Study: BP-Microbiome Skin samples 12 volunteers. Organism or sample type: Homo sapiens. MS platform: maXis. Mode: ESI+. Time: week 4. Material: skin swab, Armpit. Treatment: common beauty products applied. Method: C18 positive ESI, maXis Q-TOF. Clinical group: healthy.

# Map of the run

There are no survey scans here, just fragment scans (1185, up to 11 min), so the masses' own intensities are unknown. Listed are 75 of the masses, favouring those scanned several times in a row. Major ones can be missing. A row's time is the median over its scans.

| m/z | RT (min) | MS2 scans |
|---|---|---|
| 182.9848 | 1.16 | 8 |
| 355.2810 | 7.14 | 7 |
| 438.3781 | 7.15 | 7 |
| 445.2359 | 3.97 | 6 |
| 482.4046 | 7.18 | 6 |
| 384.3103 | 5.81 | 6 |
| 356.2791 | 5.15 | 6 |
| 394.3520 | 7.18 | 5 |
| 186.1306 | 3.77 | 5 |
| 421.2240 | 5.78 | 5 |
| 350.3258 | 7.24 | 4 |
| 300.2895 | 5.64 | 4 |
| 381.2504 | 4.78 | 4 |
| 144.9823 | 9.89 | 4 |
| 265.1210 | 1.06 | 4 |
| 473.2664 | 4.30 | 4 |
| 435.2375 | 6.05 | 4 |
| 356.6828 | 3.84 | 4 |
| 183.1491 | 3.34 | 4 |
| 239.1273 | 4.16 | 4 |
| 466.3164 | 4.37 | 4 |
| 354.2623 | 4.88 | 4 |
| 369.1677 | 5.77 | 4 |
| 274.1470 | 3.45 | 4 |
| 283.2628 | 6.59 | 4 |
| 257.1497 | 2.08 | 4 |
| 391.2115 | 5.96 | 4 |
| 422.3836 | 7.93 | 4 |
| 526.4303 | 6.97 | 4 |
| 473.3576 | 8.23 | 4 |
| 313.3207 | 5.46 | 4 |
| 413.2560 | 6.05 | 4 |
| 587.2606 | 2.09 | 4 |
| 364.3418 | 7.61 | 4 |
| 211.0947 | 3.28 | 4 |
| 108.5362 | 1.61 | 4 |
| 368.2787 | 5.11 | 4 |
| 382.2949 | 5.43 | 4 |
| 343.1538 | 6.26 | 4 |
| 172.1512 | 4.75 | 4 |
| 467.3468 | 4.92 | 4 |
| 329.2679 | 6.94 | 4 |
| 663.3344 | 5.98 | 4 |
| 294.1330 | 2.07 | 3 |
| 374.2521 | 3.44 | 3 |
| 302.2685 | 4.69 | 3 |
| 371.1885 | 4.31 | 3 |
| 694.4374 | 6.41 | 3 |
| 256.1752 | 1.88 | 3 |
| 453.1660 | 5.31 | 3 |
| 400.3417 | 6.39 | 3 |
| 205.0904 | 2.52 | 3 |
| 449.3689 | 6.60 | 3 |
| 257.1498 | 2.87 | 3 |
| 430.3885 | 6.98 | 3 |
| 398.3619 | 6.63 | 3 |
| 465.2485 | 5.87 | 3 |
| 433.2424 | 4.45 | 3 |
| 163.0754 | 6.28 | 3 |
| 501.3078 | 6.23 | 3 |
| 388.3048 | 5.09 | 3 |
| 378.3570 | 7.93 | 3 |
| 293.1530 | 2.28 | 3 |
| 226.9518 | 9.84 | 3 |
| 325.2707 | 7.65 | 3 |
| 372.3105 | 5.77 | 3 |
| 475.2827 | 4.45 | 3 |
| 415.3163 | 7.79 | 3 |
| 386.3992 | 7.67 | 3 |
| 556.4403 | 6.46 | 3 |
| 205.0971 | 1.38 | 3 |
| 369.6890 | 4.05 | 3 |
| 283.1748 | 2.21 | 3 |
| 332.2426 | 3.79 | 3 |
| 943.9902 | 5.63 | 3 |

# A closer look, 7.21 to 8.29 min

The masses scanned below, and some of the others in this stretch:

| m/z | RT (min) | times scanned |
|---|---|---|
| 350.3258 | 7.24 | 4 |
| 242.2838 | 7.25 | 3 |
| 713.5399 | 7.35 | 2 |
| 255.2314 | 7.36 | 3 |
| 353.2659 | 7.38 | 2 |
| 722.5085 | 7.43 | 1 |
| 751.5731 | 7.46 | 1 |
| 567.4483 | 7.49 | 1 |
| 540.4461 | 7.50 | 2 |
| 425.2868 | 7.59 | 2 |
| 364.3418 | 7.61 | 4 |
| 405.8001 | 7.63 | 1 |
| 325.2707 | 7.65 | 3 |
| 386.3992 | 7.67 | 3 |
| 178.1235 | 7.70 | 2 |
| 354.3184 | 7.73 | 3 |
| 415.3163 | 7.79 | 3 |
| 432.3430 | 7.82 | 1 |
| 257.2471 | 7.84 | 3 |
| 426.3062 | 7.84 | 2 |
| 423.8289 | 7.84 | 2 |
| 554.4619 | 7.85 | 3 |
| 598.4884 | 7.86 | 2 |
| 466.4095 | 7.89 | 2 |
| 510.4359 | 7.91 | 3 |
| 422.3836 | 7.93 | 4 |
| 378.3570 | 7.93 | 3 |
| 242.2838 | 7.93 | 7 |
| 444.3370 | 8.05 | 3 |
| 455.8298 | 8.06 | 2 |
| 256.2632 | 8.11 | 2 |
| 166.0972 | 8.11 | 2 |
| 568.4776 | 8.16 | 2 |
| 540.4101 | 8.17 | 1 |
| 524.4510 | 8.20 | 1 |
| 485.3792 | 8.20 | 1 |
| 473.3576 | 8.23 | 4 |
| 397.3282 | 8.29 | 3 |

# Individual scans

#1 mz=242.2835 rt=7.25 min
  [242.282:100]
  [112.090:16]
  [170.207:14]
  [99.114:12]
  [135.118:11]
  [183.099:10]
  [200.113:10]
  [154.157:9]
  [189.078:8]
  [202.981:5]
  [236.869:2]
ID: Ion formula probably C16H36N+.

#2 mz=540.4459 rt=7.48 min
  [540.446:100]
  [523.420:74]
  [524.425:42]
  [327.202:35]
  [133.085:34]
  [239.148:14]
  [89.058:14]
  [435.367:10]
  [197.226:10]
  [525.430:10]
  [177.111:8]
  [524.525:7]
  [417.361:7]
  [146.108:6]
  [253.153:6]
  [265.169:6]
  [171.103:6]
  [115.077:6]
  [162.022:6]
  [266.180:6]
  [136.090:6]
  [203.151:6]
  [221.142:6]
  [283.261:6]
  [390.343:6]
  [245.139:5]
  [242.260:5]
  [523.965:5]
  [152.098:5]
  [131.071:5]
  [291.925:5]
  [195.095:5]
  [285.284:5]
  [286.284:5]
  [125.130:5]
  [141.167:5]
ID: Tentatively CCCCCCCCCCCCCCOCCOCCOCCOCCOCCOCCOCCO or a related isomer (C28H58O8, [M+NH4]+).
Annotated peaks:
- 540.446 C28H62NO8+ precursor
- 523.420 C28H59O8+ (NH3 lost)
- 435.367 C24H51O6+
- 327.202 C14H31O8+
- 283.261 C18H35O2+
- 245.139 C12H21O5+
- 239.148 C10H23O6+
- 197.226 C14H29+
- 131.071 C6H11O3+

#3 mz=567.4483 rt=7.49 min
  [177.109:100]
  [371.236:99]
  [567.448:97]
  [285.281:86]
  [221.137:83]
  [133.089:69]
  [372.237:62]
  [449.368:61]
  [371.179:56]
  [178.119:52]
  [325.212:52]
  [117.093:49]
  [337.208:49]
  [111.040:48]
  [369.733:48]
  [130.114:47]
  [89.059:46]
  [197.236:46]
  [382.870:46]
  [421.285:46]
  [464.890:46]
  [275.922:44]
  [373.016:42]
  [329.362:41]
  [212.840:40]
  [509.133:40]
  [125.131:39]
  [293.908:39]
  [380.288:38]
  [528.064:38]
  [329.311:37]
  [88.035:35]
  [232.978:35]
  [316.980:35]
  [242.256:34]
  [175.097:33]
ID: Ion formula probably C30H63O9+. This scan alone may not settle the call. Some main peaks are unassigned, so the spectrum may be mixed.

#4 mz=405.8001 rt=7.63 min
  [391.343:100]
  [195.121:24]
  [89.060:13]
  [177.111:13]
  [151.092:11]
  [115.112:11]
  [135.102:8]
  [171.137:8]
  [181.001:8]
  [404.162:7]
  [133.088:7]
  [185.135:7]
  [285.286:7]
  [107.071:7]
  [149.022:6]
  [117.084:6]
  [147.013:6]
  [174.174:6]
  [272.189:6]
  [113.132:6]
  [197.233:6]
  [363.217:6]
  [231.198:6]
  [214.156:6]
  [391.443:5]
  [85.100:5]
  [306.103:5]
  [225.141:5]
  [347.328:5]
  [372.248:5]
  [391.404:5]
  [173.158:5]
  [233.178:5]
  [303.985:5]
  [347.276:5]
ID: Small ions: 113.132 C8H17+, 89.060 C4H9O2+, 85.100 C6H13+.

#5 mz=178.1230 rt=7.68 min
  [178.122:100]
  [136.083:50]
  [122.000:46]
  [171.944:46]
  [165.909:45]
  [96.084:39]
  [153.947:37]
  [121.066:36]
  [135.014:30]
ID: Ion formula probably C11H16NO+. This scan alone may not settle the call. Some main peaks are unassigned, so the spectrum may be mixed.

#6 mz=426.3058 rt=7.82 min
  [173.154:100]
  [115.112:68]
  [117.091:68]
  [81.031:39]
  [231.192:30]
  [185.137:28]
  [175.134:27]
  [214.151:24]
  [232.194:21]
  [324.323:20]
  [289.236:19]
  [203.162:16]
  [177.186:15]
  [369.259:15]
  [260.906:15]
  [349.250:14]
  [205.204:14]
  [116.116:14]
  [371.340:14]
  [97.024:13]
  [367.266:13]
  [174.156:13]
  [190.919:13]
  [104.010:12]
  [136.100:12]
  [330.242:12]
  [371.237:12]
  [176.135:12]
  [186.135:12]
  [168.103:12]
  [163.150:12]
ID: Ion formula probably C20H44NO8+. This scan alone may not settle the call. Some main peaks are unassigned, so the spectrum may be mixed.

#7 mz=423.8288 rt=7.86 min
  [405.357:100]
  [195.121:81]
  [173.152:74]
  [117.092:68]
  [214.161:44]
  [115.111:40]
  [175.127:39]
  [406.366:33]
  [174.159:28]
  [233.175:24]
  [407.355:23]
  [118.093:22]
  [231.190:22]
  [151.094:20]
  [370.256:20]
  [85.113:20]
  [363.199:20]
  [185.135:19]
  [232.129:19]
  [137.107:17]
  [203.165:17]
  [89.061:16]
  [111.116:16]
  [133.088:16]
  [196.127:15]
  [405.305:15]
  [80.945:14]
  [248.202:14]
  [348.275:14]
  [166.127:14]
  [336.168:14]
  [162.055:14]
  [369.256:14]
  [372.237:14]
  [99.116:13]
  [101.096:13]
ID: Small ions: 111.116 C8H15+, 99.116 C7H15+, 89.061 C4H9O2+. Commonly read as 89.061 (polyethylene glycol unit), though other structures fit.

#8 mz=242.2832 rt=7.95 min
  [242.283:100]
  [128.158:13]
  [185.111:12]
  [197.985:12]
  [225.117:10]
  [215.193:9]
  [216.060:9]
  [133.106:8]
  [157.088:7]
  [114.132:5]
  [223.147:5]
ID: Ion formula probably C16H36N+. This scan alone may not settle the call.

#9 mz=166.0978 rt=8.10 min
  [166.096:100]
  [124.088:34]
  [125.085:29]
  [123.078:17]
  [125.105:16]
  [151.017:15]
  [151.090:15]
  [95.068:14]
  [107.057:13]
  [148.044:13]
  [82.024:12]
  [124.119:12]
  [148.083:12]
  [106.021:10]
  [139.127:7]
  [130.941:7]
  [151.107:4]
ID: Ion formula probably C8H12N3O+. This scan alone may not settle the call.

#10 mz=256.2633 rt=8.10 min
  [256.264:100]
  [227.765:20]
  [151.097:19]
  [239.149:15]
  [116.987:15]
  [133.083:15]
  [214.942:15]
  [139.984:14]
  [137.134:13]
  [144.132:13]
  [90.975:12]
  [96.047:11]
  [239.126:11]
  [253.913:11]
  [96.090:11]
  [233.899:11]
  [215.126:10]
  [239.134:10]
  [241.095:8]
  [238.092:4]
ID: Ion formula probably C16H34NO+. This scan alone may not settle the call. Some main peaks are unassigned, so the spectrum may be mixed.

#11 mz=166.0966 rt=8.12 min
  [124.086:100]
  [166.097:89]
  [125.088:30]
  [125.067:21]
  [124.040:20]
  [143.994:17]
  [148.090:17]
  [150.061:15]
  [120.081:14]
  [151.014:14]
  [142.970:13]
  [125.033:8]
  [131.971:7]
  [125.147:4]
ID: Ion formula probably C8H12N3O+. This scan alone may not settle the call.

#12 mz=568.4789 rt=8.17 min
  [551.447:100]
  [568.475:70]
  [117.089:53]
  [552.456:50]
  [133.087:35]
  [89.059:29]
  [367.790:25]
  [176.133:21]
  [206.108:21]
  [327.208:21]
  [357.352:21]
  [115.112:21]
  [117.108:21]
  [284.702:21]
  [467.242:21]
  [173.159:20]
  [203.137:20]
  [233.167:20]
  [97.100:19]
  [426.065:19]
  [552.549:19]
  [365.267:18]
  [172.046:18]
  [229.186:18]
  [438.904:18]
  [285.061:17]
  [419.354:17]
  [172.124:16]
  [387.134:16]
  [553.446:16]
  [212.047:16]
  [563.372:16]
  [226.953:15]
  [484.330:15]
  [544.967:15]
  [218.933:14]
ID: Ion formula C30H66NO8+; adduct and structure open. This scan alone may not settle the call.

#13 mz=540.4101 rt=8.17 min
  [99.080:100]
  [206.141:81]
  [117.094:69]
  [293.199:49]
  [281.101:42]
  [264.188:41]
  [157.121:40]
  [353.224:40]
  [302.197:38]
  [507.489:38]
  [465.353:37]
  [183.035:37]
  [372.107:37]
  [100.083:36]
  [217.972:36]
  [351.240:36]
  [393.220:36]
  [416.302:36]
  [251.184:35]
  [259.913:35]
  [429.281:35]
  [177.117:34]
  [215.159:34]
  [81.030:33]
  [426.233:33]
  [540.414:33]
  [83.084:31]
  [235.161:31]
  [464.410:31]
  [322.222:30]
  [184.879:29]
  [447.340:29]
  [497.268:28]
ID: Ion formula probably C27H58NO9+. This ion alone may not settle the call. Some main peaks are unassigned, so the spectrum may be mixed.

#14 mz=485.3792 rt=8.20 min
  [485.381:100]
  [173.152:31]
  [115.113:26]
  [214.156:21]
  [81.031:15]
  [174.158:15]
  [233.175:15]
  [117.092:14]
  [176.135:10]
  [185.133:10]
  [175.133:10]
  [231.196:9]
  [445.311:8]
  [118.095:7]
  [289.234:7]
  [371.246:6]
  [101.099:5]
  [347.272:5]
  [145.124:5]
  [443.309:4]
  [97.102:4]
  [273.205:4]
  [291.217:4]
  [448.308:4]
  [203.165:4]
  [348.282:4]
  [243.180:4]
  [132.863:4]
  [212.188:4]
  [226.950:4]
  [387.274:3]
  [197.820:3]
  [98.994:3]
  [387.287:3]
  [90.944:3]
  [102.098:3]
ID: C26H54NaO6+; most likely C26H54O6 as [M+Na]+. No structure assigned. This ion alone may not settle the call.
Annotated peaks:
- 485.381 C26H54NaO6+ precursor
- 387.274 C19H40NaO6+ (C7H14 lost)
- 291.217 C15H31O5+
- 273.205 C15H29O4+
- 233.175 C12H25O4+
- 231.196 C13H27O3+
- 203.165 C11H23O3+
- 185.133 C14H17+
- 175.133 C9H19O3+
- 173.152 C10H21O2+
- 117.092 C6H13O2+
- 115.113 C7H15O+
- 97.102 C7H13+
- 81.031 C3H6NaO+

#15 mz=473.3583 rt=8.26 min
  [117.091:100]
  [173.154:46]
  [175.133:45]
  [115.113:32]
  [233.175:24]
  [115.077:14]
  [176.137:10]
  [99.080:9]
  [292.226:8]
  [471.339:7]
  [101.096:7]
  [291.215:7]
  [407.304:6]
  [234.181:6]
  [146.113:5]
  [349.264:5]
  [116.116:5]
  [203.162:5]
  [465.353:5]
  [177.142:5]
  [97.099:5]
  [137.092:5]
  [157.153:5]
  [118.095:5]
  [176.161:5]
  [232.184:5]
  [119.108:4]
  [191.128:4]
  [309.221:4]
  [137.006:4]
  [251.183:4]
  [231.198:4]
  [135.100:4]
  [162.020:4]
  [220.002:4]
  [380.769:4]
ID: Small ions: 115.113 C7H15O+. Formula candidates: C25H49N2O6+ 0.19.

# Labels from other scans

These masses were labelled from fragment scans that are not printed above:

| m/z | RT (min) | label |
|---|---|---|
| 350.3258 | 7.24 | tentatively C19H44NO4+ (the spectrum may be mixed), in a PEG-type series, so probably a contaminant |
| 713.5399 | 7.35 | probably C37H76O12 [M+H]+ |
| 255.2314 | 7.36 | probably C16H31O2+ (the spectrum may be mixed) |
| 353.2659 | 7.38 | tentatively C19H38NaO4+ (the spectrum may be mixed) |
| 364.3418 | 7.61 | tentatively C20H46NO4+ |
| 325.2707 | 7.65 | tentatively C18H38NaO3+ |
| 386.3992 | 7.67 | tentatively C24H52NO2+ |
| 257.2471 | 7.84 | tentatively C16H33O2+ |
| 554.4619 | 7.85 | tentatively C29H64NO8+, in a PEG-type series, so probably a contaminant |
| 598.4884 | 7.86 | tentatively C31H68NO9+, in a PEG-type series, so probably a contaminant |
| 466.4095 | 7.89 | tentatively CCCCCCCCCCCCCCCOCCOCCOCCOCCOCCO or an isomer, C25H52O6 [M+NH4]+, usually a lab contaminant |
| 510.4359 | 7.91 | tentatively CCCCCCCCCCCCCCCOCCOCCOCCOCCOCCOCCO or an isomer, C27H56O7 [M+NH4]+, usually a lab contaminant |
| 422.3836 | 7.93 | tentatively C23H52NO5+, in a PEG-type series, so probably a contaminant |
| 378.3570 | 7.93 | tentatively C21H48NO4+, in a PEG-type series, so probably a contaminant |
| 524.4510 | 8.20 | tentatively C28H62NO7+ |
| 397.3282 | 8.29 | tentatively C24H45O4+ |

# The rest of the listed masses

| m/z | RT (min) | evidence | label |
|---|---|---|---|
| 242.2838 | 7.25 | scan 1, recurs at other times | tentatively C16H36N+ (perhaps background, or a peak's tail) |
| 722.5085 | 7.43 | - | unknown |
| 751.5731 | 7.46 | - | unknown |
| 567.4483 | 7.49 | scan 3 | tentatively C30H63O9+ (the spectrum may be mixed) |
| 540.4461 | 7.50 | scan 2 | tentatively CCCCCCCCCCCCCCOCCOCCOCCOCCOCCOCCOCCO or an isomer, C28H58O8 [M+NH4]+, usually a lab contaminant |
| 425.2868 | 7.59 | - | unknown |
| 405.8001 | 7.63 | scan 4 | unknown |
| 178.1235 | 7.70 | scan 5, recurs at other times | tentatively C11H16NO+ (the spectrum may be mixed) (perhaps background, or a peak's tail) |
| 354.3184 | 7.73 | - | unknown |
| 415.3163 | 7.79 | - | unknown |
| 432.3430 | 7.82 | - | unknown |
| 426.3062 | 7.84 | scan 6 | tentatively C20H44NO8+ (the spectrum may be mixed) |
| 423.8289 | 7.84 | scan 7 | unknown |
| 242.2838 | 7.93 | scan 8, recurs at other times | tentatively C16H36N+ (perhaps background, or a peak's tail) |
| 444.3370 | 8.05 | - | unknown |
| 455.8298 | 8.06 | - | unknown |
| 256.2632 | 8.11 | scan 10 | tentatively C16H34NO+ (the spectrum may be mixed) |
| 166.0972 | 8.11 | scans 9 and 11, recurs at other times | tentatively C8H12N3O+ (perhaps background, or a peak's tail) |
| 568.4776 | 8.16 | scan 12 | probably C30H66NO8+ |
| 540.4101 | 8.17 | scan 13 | tentatively C27H58NO9+ (the spectrum may be mixed) |
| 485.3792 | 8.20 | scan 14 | probably C26H54O6 [M+Na]+ |
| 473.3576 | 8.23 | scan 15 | unknown |